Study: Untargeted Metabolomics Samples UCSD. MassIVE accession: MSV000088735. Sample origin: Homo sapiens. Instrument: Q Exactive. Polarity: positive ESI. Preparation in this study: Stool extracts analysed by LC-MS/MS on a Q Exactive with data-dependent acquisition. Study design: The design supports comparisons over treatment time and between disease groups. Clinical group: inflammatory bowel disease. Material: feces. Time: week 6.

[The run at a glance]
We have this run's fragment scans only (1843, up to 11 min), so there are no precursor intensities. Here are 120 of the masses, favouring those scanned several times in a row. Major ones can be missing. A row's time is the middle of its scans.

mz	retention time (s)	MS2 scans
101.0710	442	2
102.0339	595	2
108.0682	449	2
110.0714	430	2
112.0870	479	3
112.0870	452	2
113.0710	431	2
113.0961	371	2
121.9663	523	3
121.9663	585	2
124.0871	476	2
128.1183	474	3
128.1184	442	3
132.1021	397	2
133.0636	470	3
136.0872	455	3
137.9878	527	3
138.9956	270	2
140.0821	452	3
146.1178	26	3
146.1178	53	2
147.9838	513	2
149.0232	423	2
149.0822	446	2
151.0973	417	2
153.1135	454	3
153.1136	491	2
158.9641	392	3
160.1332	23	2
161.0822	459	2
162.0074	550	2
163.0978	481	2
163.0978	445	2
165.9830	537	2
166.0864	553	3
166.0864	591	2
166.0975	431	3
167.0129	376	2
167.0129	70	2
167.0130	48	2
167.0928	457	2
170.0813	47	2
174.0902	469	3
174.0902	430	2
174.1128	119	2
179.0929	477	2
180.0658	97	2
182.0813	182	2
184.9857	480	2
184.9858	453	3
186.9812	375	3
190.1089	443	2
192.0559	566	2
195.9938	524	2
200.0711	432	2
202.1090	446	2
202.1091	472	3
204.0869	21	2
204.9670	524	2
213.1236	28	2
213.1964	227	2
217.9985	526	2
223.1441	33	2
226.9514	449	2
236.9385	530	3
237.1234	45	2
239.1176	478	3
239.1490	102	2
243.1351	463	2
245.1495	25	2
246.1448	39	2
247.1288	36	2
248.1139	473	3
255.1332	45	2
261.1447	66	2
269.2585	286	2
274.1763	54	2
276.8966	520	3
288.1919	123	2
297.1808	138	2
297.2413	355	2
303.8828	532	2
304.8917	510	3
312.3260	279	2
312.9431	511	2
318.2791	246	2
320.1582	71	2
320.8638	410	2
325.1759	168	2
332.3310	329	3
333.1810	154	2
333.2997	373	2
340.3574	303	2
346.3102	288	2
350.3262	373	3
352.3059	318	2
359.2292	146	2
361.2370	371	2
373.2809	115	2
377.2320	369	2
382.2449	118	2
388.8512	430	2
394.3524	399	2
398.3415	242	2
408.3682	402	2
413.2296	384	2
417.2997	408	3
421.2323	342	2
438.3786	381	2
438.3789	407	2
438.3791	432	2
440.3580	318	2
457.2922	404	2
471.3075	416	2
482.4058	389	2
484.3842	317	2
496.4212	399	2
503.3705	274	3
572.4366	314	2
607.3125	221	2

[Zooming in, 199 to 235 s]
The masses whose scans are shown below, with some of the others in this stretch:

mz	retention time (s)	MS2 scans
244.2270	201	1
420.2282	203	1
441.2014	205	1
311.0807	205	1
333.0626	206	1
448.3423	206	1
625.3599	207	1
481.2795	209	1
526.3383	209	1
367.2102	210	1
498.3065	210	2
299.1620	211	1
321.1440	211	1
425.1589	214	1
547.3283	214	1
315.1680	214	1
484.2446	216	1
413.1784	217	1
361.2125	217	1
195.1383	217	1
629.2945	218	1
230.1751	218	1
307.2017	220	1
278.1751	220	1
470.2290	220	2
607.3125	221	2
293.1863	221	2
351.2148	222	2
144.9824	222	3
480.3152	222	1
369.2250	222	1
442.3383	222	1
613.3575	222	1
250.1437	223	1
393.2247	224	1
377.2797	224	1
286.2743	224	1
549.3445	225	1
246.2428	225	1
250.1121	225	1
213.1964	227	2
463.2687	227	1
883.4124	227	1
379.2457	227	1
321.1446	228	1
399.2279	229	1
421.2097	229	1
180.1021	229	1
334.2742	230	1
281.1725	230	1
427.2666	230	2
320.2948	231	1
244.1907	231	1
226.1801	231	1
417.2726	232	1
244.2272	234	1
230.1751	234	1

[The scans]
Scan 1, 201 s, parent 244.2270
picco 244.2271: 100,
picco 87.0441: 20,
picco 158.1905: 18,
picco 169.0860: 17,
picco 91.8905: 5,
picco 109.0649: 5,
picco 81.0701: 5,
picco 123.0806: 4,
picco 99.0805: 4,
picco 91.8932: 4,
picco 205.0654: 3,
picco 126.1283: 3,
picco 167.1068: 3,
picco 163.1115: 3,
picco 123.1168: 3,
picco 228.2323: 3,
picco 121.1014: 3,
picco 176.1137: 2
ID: C14H30NO2+; most likely C14H29NO2 as [M+H]+. No structure assigned. (p = 0.75).
Annotated peaks:
- 244.2271 = C14H30NO2+ (precursor)
- 158.1905 = C10H24N+ (loss of C4H6O2)
- 126.1283 = C8H16N+
- 123.1168 = C9H15+
- 123.0806 = C8H11O+
- 121.1014 = C9H13+
- 109.0649 = C7H9O+
- 99.0805 = C6H11O+
- 87.0441 = C4H7O2+
- 81.0701 = C6H9+

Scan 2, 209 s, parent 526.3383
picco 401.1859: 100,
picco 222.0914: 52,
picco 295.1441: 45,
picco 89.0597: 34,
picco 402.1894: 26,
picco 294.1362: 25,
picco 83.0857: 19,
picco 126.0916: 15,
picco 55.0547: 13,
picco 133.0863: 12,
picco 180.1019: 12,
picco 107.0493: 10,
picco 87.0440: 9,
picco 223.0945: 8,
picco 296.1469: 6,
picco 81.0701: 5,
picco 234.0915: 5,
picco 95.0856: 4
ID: Fragments with one fitting formula: 133.0863 C6H13O3+, 126.0916 C7H12NO+, 107.0493 C7H7O+, 89.0597 C4H9O2+, 87.0440 C4H7O2+, 83.0857 C6H11+, 81.0701 C6H9+, 55.0547 C4H7+. Commonly read as 89.0597 (polyethylene glycol unit), though other structures fit. Formula: undetermined. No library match.

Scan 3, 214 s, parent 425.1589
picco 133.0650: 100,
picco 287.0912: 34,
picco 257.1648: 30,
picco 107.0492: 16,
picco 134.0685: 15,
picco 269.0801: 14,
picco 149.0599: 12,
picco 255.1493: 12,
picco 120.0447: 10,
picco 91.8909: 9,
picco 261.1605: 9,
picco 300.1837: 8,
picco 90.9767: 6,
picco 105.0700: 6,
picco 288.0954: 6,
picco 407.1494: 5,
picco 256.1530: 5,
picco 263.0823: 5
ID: Tentative composition C24H25O7+. (p = 0.58).
Annotated peaks:
- 407.1494 = C24H23O6+ (loss of H2O)
- 287.0912 = C16H15O5+
- 269.0801 = C16H13O4+
- 149.0599 = C9H9O2+
- 133.0650 = C9H9O+
- 107.0492 = C7H7O+
- 105.0700 = C8H9+

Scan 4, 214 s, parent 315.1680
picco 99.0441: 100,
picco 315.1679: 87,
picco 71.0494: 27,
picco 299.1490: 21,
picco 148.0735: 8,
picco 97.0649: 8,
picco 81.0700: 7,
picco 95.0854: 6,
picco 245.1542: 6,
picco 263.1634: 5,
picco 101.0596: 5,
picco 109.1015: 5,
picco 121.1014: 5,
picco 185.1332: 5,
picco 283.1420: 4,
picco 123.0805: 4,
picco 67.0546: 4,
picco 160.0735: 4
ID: Fragments with one fitting formula: 121.1014 C9H13+, 109.1015 C8H13+, 101.0596 C5H9O2+, 99.0441 C5H7O2+, 97.0649 C6H9O+, 95.0854 C7H11+, 81.0700 C6H9+, 71.0494 C4H7O+. Formula: undetermined. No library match.

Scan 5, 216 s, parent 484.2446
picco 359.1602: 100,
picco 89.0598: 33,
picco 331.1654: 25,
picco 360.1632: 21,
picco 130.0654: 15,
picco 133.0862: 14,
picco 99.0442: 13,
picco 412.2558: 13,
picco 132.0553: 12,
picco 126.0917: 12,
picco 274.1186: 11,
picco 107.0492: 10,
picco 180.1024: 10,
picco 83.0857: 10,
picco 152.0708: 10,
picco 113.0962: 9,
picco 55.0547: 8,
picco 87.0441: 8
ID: Tentative composition C26H34N3O6+. (p = 0.60).
Annotated peaks:
- 359.1602 = C19H23N2O5+
- 331.1654 = C18H23N2O4+
- 274.1186 = C14H16N3O3+
- 180.1024 = C10H14NO2+
- 152.0708 = C8H10NO2+
- 132.0553 = C7H6N3+
- 130.0654 = C9H8N+
- 126.0917 = C7H12NO+
- 113.0962 = C7H13O+
- 107.0492 = C7H7O+
- 99.0442 = C5H7O2+
- 87.0441 = C4H7O2+
- 83.0857 = C6H11+
- 55.0547 = C4H7+

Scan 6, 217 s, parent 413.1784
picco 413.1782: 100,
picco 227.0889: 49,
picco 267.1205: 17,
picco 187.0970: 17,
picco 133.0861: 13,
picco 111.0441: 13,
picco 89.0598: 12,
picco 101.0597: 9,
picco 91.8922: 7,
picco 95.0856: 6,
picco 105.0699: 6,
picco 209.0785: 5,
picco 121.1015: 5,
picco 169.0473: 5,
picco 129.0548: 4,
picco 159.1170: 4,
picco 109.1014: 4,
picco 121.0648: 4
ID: Losses from the precursor: C6H10O4 to 267.1205. Fragments with one fitting formula: 159.1170 C12H15+, 133.0861 C6H13O3+, 129.0548 C6H9O3+, 121.1015 C9H13+, 121.0648 C8H9O+, 111.0441 C6H7O2+, 109.1014 C8H13+, 105.0699 C8H9+, 101.0597 C5H9O2+, 95.0856 C7H11+, 89.0598 C4H9O2+. Commonly read as 133.0861 (polyethylene glycol unit), 89.0598 (polyethylene glycol unit), though other structures fit. Tentative formulas, best first: C18H30NaO9+ 0.20. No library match.

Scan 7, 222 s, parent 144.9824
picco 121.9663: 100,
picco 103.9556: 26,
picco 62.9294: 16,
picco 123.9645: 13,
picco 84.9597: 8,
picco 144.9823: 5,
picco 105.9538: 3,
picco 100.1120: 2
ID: Likely inorganic or metal-containing ion. (p = 0.80)

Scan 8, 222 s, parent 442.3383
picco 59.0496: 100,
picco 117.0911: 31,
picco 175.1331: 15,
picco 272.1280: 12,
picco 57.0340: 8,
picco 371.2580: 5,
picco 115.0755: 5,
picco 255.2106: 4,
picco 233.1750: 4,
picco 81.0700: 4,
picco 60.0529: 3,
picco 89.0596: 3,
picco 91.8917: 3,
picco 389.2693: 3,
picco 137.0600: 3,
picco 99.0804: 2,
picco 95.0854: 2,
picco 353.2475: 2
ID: Likely PPG (7), CC(O)COC(C)COC(C)COC(C)COC(C)COC(C)COC(C)CO (C21H44O8, [M+NH4]+). (p = 0.82).
Annotated peaks:
- 175.1331 = C9H19O3+
- 117.0911 = C6H13O2+
- 115.0755 = C6H11O2+
- 59.0496 = C3H7O+
- 57.0340 = C3H5O+
Candidates for C21H44O8 [M+NH4]+, with the chance of each:
- PPG (7), CC(O)COC(C)COC(C)COC(C)COC(C)COC(C)COC(C)CO 82%
- CC(O)COCC(C)OCC(C)OCC(C)OCC(C)OCC(C)OCC(C)O 3%
- none of these 15%

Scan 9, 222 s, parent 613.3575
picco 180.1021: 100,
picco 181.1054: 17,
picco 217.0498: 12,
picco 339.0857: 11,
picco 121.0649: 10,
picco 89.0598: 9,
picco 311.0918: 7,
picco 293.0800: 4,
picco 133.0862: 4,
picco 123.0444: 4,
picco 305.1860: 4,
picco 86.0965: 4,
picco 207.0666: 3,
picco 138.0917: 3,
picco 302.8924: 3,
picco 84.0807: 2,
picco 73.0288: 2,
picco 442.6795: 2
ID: Fragments with one fitting formula: 121.0649 C8H9O+, 89.0598 C4H9O2+. Formula: undetermined. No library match.

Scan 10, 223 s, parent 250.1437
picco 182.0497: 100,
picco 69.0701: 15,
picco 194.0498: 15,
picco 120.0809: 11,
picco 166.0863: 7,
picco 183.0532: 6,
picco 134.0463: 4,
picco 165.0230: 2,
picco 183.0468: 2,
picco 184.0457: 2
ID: The ion is C14H20NO3+. A better scan would help confirm this. Much of the strong signal is not assigned to this ion.

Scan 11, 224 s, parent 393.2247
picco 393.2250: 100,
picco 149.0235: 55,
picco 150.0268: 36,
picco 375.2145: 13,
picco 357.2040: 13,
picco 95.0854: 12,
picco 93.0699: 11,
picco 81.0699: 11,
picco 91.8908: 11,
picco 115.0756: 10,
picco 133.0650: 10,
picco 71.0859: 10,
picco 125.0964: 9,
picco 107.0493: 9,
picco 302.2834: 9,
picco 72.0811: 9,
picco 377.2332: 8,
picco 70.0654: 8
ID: Losses from the precursor: H2O to 375.2145, 2 H2O to 357.2040. Fragments with one fitting formula: 125.0964 C8H13O+, 115.0756 C6H11O2+, 107.0493 C7H7O+, 95.0854 C7H11+, 93.0699 C7H9+, 81.0699 C6H9+, 72.0811 C4H10N+, 71.0859 C5H11+, 70.0654 C4H8N+. Formula: undetermined. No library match.

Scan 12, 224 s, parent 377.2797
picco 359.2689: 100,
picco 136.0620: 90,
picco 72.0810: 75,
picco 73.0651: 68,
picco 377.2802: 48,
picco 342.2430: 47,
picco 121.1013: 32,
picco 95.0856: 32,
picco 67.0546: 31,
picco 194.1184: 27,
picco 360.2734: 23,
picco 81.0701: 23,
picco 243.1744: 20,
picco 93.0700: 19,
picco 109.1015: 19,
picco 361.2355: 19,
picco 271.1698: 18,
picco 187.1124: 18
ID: C22H37N2O3+; most likely C22H36N2O3 as [M+H]+. No structure assigned. (p = 0.89).
Annotated peaks:
- 377.2802 = C22H37N2O3+ (precursor)
- 359.2689 = C22H35N2O2+ (loss of H2O)
- 342.2430 = C22H32NO2+ (loss of H2O + NH3)
- 243.1744 = C17H23O+
- 194.1184 = C11H16NO2+
- 187.1124 = C13H15O+
- 121.1013 = C9H13+
- 109.1015 = C8H13+
- 95.0856 = C7H11+
- 93.0700 = C7H9+
- 81.0701 = C6H9+
- 73.0651 = C4H9O+
- 72.0810 = C4H10N+
- 67.0546 = C5H7+

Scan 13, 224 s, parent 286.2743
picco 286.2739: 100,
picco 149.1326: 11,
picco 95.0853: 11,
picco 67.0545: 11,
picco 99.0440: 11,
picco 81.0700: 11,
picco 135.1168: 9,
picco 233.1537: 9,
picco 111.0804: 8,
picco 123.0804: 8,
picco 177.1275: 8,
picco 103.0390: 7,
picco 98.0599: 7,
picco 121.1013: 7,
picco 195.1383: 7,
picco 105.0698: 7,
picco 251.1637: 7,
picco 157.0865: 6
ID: Tentative composition C17H36NO2+. (p = 0.60).
Annotated peaks:
- 286.2739 = C17H36NO2+ (precursor)
- 149.1326 = C11H17+
- 135.1168 = C10H15+
- 123.0804 = C8H11O+
- 121.1013 = C9H13+
- 111.0804 = C7H11O+
- 105.0698 = C8H9+
- 99.0440 = C5H7O2+
- 98.0599 = C5H8NO+
- 95.0853 = C7H11+
- 81.0700 = C6H9+
- 67.0545 = C5H7+

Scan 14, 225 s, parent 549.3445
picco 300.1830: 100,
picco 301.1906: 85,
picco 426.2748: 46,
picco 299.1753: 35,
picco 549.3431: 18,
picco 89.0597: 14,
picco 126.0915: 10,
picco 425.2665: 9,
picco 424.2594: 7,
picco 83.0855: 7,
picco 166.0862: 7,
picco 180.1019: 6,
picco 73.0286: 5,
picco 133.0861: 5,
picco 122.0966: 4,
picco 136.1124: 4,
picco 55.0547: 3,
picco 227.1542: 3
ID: Fragments with one fitting formula: 133.0861 C6H13O3+, 126.0915 C7H12NO+, 89.0597 C4H9O2+, 83.0855 C6H11+, 73.0286 C3H5O2+. Formula: undetermined. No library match.

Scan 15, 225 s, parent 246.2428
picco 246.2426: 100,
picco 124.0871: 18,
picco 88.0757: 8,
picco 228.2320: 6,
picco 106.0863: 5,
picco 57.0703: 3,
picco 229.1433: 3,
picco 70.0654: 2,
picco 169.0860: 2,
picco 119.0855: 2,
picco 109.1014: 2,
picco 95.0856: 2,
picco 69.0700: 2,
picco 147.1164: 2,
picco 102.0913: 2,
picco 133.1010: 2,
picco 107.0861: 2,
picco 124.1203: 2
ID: The ion is C14H32NO2+. (p = 1.00).
Annotated peaks:
- 246.2426 = C14H32NO2+ (precursor)
- 228.2320 = C14H30NO+ (loss of H2O)
- 109.1014 = C8H13+
- 107.0861 = C8H11+
- 95.0856 = C7H11+
- 69.0700 = C5H9+
- 57.0703 = C4H9+

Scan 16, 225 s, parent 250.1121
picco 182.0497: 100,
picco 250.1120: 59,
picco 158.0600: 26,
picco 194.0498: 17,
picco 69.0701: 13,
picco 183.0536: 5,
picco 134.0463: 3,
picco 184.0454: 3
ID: Tentatively N-(3-methylbut-2-enyl)-2-methylsulfanyl-7H-purin-6-amine, CSc1nc(NCC=C(C)C)c2[nH]cnc2n1 (C11H15N5S, [M+H]+). (p = 0.60).
Annotated peaks:
- 250.1120 = C11H16N5S+ (precursor)
- 194.0498 = C7H8N5S+ (loss of C4H8)
- 182.0497 = C6H8N5S+ (loss of C5H8)
- 69.0701 = C5H9+
Candidates for C11H15N5S [M+H]+, with the chance of each:
- N-(3-methylbut-2-enyl)-2-methylsulfanyl-7H-purin-6-amine, CSc1nc(NCC=C(C)C)c2[nH]cnc2n1 60%
- none of these 40%

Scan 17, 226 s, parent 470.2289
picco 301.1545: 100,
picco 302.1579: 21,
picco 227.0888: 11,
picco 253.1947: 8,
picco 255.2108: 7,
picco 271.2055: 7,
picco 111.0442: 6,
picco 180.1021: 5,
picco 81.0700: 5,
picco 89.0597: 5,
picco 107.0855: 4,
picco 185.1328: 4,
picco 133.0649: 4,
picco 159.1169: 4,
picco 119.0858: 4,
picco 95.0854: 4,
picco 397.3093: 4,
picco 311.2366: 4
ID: Fragments with one fitting formula: 111.0442 C6H7O2+. Tentative formulas, best first: C20H37N3NaO6S+ 0.08. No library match.

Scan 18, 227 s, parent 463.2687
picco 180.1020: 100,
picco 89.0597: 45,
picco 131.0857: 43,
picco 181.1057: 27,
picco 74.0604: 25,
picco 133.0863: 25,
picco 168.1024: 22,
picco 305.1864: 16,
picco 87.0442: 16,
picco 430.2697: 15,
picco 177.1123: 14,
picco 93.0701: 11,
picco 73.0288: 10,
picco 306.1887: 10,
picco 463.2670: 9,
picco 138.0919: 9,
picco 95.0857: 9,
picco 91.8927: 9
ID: Appears at about the same time as scan 8, and the two masses fit one molecule, C21H44O8, as [M+NH4]+ there and [M+K]+ here. Going by this scan only: Fragments with one fitting formula: 168.1024 C9H14NO2+, 138.0919 C8H12NO+, 133.0863 C6H13O3+, 131.0857 C10H11+, 95.0857 C7H11+, 93.0701 C7H9+, 89.0597 C4H9O2+, 87.0442 C4H7O2+, 74.0604 C3H8NO+, 73.0288 C3H5O2+. Commonly read as 133.0863 (polyethylene glycol unit), 89.0597 (polyethylene glycol unit), though other structures fit. Formula: undetermined. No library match.

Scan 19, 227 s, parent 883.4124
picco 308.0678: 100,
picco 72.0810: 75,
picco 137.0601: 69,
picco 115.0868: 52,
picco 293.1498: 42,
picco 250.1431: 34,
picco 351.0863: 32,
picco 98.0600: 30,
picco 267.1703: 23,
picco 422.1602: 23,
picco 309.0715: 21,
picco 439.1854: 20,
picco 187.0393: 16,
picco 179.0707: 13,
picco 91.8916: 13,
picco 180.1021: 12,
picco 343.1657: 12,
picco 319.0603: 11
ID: Fragments with one fitting formula: 137.0601 C8H9O2+, 115.0868 C5H11N2O+, 98.0600 C5H8NO+, 72.0810 C4H10N+. Formula: undetermined. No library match.

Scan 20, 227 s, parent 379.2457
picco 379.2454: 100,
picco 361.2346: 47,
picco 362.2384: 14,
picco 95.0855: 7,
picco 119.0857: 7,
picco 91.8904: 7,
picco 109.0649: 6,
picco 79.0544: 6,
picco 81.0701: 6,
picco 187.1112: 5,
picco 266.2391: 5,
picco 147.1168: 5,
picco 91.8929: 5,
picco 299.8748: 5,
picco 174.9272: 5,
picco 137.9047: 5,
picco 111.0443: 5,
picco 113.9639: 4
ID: C20H36NaO5+; most likely C20H36O5 as [M+Na]+. No structure assigned. (p = 0.87).
Annotated peaks:
- 379.2454 = C20H36NaO5+ (precursor)
- 361.2346 = C20H34NaO4+ (loss of H2O)
- 187.1112 = C13H15O+
- 147.1168 = C11H15+
- 119.0857 = C9H11+
- 111.0443 = C6H7O2+
- 109.0649 = C7H9O+
- 95.0855 = C7H11+
- 81.0701 = C6H9+
- 79.0544 = C6H7+
Candidates for C20H36O5 [M+Na]+, with the chance of each:
- PGF1alpha (LMFA03010137), CCCCCC(O)C=CC1C(O)CC(O)C1CCCCCCC(=O)O 16%
- none of these 84%

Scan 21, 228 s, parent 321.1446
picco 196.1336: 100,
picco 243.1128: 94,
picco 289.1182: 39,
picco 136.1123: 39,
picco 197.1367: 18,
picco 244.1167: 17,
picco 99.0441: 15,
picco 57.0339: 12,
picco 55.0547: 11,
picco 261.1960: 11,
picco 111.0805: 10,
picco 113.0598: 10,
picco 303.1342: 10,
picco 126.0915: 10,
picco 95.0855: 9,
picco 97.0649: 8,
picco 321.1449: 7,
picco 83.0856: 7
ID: Tentative composition C16H21N2O5+. This spectrum alone may not be enough to confirm it. (p = 0.69).
Annotated peaks:
- 321.1449 = C16H21N2O5+ (precursor)
- 303.1342 = C16H19N2O4+ (loss of H2O)
- 289.1182 = C15H17N2O4+ (loss of CH4O)
- 243.1128 = C14H15N2O2+ (loss of C2H6O3)
- 196.1336 = C11H18NO2+
- 136.1123 = C9H14N+
- 126.0915 = C7H12NO+
- 113.0598 = C6H9O2+
- 111.0805 = C7H11O+
- 99.0441 = C5H7O2+
- 97.0649 = C6H9O+
- 95.0855 = C7H11+
- 83.0856 = C6H11+
- 57.0339 = C3H5O+
- 55.0547 = C4H7+

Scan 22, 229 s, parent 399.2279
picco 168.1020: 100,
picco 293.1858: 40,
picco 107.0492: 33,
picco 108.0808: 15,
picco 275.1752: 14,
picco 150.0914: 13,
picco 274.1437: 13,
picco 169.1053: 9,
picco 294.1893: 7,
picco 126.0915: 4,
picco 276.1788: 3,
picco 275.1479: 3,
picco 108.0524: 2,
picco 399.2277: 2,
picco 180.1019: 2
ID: C23H31N2O4+; most likely C23H30N2O4 as [M+H]+. No structure assigned. (p = 0.85).
Annotated peaks:
- 399.2277 = C23H31N2O4+ (precursor)
- 293.1858 = C16H25N2O3+
- 275.1752 = C16H23N2O2+
- 274.1437 = C16H20NO3+
- 168.1020 = C9H14NO2+
- 150.0914 = C9H12NO+
- 108.0808 = C7H10N+
- 107.0492 = C7H7O+

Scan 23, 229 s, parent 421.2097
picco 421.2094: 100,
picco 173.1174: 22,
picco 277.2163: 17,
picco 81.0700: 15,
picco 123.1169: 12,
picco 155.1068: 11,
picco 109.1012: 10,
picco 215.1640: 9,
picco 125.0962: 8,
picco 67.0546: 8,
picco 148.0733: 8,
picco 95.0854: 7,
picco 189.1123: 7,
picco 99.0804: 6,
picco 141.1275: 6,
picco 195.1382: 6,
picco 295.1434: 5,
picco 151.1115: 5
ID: Comes out with scan 22, and together they fit one molecule, C23H30N2O4, as [M+H]+ there and [M+Na]+ here. So this ion is probably C23H30N2NaO4+.
Annotated peaks:
- 421.2094 = C23H30N2NaO4+ (precursor)
- 295.1434 = C18H19N2O2+
- 215.1640 = C12H23O3+
- 195.1382 = C12H19O2+
- 189.1123 = C9H17O4+
- 173.1174 = C9H17O3+
- 155.1068 = C9H15O2+
- 151.1115 = C10H15O+
- 148.0733 = C7H11NNaO+
- 141.1275 = C9H17O+
- 125.0962 = C8H13O+
- 123.1169 = C9H15+
- 109.1012 = C8H13+
- 99.0804 = C6H11O+
- 95.0854 = C7H11+
- 81.0700 = C6H9+
- 67.0546 = C5H7+

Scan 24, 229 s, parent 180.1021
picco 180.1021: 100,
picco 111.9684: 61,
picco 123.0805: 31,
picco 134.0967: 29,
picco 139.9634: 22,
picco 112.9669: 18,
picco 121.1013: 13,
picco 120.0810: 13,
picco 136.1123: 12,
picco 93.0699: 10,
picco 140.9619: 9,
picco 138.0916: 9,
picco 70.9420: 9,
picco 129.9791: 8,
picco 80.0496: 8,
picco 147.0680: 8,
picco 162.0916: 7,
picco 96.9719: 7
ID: Tentative composition C10H14NO2+.

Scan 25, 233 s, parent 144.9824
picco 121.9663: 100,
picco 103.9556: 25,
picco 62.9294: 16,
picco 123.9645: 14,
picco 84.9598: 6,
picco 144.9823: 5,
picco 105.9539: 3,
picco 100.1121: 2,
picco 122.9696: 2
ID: Likely inorganic or metal-containing ion. (p = 0.80)

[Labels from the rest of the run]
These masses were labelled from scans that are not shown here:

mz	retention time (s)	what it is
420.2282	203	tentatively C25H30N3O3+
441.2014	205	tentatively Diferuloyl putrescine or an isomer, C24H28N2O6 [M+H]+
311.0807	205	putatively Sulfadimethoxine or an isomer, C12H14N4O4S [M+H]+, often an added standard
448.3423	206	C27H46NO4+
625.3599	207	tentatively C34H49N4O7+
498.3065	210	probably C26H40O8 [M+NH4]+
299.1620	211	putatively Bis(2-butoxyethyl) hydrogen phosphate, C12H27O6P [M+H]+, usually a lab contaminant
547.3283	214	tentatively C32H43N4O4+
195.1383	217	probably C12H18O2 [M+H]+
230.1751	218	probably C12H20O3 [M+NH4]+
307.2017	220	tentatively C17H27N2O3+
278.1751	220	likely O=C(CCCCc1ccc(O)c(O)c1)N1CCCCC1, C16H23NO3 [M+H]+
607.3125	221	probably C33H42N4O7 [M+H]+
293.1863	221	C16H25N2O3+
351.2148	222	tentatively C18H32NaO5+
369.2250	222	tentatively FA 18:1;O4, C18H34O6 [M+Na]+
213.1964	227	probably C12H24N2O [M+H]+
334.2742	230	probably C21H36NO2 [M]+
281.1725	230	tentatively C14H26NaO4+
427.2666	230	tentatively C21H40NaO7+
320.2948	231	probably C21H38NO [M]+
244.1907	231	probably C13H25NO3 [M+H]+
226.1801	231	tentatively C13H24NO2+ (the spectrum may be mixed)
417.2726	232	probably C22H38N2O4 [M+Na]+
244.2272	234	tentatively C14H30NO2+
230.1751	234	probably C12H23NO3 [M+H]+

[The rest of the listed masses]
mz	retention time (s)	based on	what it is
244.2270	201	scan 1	probably C14H29NO2 [M+H]+
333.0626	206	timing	probably [M+Na]+ of the molecule that gives 311.0807 (putatively Sulfadimethoxine or an isomer), often an added standard
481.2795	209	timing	probably [M+H]+ of the molecule that gives 498.3065 (C26H40O8)
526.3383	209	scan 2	no label
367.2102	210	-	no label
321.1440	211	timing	probably [M+Na]+ of the molecule that gives 299.1620 (putatively Bis(2-butoxyethyl) hydrogen phosphate), usually a lab contaminant
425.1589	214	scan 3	tentatively C24H25O7+
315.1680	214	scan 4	no label
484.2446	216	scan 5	tentatively C26H34N3O6+
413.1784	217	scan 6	no label
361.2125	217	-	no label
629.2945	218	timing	probably [M+Na]+ of the molecule that gives 607.3125 (C33H42N4O7)
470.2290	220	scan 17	no label
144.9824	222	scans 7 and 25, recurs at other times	probably an inorganic or metal-containing ion (perhaps background, or a peak's tail)
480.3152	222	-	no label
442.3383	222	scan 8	likely PPG (7), C21H44O8 [M+NH4]+, usually a lab contaminant
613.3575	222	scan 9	no label
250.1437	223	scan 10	probably C14H20NO3+ (the spectrum may be mixed)
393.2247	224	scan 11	no label
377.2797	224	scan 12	probably C22H36N2O3 [M+H]+
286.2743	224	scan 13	tentatively C17H36NO2+
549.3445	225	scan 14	no label
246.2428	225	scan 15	C14H32NO2+
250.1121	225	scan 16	tentatively N-(3-methylbut-2-enyl)-2-methylsulfanyl-7H-purin-6-amine, C11H15N5S [M+H]+
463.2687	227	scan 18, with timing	probably [M+K]+ of the molecule that gives 442.3383 (likely PPG (7)), usually a lab contaminant
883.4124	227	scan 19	no label
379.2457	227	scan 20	probably C20H36O5 [M+Na]+
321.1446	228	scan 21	tentatively C16H21N2O5+
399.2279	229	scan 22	probably C23H30N2O4 [M+H]+
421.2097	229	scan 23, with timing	probably [M+Na]+ of the molecule that gives 399.2279 (C23H30N2O4)
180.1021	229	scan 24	tentatively C10H14NO2+

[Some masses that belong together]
- At 205 s, 2 masses probably come from one molecule, putatively Sulfadimethoxine or an isomer (C12H14N4O4S), often an added standard: 311.0807 [M+H]+ and 333.0626 [M+Na]+.
- At 210 s, 2 masses probably come from one molecule, C26H40O8: 498.3065 [M+NH4]+ and 481.2795 [M+H]+.
- At 211 s, 2 masses probably come from one molecule, putatively Bis(2-butoxyethyl) hydrogen phosphate (C12H27O6P), usually a lab contaminant: 299.1620 [M+H]+ and 321.1440 [M+Na]+.
- At 221 s, 2 masses probably come from one molecule, C33H42N4O7: 607.3125 [M+H]+ and 629.2945 [M+Na]+.
- At 222 s, 2 masses probably come from one molecule, likely PPG (7) (C21H44O8), usually a lab contaminant: 442.3383 [M+NH4]+ and 463.2687 [M+K]+.
- At 229 s, 2 masses probably come from one molecule, C23H30N2O4: 399.2279 [M+H]+ and 421.2097 [M+Na]+.